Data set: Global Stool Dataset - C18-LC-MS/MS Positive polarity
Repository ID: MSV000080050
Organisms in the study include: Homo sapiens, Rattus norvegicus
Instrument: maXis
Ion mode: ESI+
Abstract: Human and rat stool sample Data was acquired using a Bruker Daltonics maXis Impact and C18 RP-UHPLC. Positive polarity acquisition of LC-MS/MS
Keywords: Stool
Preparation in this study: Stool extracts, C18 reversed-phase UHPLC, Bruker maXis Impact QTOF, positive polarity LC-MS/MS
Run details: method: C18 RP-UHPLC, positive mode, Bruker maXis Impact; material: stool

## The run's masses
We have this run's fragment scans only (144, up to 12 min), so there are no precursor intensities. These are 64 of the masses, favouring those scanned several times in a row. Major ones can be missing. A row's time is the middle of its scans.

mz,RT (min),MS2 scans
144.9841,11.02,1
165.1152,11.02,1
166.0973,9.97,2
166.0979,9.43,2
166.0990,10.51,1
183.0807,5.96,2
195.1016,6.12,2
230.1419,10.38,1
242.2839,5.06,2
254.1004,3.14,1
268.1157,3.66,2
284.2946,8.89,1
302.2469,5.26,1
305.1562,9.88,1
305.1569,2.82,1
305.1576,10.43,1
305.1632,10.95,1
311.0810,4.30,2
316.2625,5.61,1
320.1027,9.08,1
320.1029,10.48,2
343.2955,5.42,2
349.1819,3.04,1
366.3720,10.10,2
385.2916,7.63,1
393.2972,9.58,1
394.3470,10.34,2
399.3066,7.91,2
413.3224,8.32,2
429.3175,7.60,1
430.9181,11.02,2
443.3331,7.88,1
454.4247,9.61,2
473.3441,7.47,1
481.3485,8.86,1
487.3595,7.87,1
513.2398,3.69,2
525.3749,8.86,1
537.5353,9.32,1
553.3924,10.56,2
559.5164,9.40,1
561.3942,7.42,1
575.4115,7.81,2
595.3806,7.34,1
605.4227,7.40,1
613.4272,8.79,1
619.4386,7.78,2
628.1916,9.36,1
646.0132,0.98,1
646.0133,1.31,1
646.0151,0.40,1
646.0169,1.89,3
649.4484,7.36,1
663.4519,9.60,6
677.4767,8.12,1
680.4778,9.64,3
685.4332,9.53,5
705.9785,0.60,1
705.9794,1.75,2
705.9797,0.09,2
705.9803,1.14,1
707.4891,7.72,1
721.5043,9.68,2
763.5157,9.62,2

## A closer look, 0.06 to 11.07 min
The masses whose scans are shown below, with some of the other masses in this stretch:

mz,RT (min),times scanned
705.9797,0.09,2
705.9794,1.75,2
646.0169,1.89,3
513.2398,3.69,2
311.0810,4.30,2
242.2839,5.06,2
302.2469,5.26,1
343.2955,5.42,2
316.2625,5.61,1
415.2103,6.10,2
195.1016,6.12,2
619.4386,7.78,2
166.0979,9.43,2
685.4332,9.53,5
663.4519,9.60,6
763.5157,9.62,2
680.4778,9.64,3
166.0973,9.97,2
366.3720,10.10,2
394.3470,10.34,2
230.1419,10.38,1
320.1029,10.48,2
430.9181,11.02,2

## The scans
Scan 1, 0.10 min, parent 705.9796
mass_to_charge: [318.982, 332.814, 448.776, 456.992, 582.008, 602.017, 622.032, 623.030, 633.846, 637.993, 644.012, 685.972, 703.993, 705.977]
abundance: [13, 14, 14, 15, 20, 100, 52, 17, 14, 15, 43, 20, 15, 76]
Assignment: Neutral losses: HF to 685.972.

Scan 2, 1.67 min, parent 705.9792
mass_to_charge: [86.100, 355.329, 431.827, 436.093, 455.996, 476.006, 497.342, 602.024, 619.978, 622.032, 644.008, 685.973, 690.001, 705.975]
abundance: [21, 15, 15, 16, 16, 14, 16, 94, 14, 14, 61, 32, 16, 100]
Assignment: Neutral losses: HF to 685.973, C3H2O3 to 619.978.

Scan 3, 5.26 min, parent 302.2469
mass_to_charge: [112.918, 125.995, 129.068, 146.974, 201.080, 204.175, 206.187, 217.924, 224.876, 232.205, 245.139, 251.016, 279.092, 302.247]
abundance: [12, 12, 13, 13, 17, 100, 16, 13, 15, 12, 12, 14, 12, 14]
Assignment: Tentative composition C20H32NO+. Much of the strong signal is not assigned to this ion.

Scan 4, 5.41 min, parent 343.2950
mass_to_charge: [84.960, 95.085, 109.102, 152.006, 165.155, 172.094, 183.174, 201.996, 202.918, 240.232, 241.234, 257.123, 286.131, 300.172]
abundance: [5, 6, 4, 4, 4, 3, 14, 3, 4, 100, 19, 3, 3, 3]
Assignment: Composition C19H39N2O3+; not identified further. Class: Carboxylic acids and derivatives. A better scan would help confirm this.
Peak formulas, by exact mass:
  95.085 C7H11+
  183.174 C12H23O+
  240.232 C15H30NO+

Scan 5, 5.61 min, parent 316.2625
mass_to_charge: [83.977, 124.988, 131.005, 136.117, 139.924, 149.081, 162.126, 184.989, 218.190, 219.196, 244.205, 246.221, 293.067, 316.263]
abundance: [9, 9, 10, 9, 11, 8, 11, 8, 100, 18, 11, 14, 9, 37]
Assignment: Tentative composition C21H34NO+.
Peak formulas, by exact mass:
  218.190 C15H24N+ loss of C6H10O
  244.205 C17H26N+ loss of C4H8O
  246.221 C17H28N+ loss of C4H6O
  316.263 precursor

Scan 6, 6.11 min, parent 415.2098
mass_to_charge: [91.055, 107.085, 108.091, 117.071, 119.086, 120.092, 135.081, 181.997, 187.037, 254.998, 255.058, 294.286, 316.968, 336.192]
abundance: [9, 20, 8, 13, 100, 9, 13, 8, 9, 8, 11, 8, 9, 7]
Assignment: Tentative composition C24H31O6+.
Peak formulas, by exact mass:
  91.055 C7H7+
  107.085 C8H11+
  119.086 C9H11+
  135.081 C9H11O+

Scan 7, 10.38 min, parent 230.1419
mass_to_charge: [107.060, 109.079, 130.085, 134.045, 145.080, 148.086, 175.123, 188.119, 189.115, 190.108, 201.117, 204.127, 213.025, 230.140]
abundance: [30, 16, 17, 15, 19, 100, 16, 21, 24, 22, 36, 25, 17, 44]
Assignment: Tentative composition C12H16N5+. This spectrum alone may not be enough to confirm it. Much of the strong signal is not assigned to this ion.

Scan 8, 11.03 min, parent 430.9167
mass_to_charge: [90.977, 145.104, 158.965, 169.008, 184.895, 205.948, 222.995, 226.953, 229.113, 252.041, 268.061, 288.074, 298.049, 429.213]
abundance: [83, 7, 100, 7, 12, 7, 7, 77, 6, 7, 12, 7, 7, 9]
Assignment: Reads as salt cluster ion.

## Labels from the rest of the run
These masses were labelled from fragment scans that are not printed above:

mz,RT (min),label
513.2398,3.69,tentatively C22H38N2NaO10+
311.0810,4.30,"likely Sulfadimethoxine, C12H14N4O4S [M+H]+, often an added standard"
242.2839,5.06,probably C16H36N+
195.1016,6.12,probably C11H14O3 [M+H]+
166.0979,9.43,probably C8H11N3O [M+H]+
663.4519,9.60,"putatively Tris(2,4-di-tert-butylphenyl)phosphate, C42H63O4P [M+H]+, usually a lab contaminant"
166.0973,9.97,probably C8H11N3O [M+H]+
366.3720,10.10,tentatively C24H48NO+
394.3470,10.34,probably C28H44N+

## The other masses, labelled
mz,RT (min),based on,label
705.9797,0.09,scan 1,unlabelled
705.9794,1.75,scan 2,unlabelled
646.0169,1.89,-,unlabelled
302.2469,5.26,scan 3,tentatively C20H32NO+ (the spectrum may be mixed)
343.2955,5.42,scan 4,probably C19H39N2O3+
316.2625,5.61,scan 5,tentatively C21H34NO+
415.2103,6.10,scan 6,tentatively C24H31O6+
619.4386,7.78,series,"likely an ethoxylated polymer, in a series 44.026 Da apart in neutral mass"
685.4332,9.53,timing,"probably [M+Na]+ of the molecule that gives 663.4519 (putatively Tris(2,4-di-tert-butylphenyl)phosphate), usually a lab contaminant"
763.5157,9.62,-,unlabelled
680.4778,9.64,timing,"probably [M+NH4]+ of the molecule that gives 663.4519 (putatively Tris(2,4-di-tert-butylphenyl)phosphate), usually a lab contaminant"
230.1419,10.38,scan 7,tentatively C12H16N5+ (the spectrum may be mixed)
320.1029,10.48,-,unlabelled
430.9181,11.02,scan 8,probably a salt cluster ion

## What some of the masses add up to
- At 9.60 min, 3 masses probably come from one molecule, putatively Tris(2,4-di-tert-butylphenyl)phosphate (C42H63O4P), usually a lab contaminant: 663.4519 [M+H]+, 685.4332 [M+Na]+ and 680.4778 [M+NH4]+.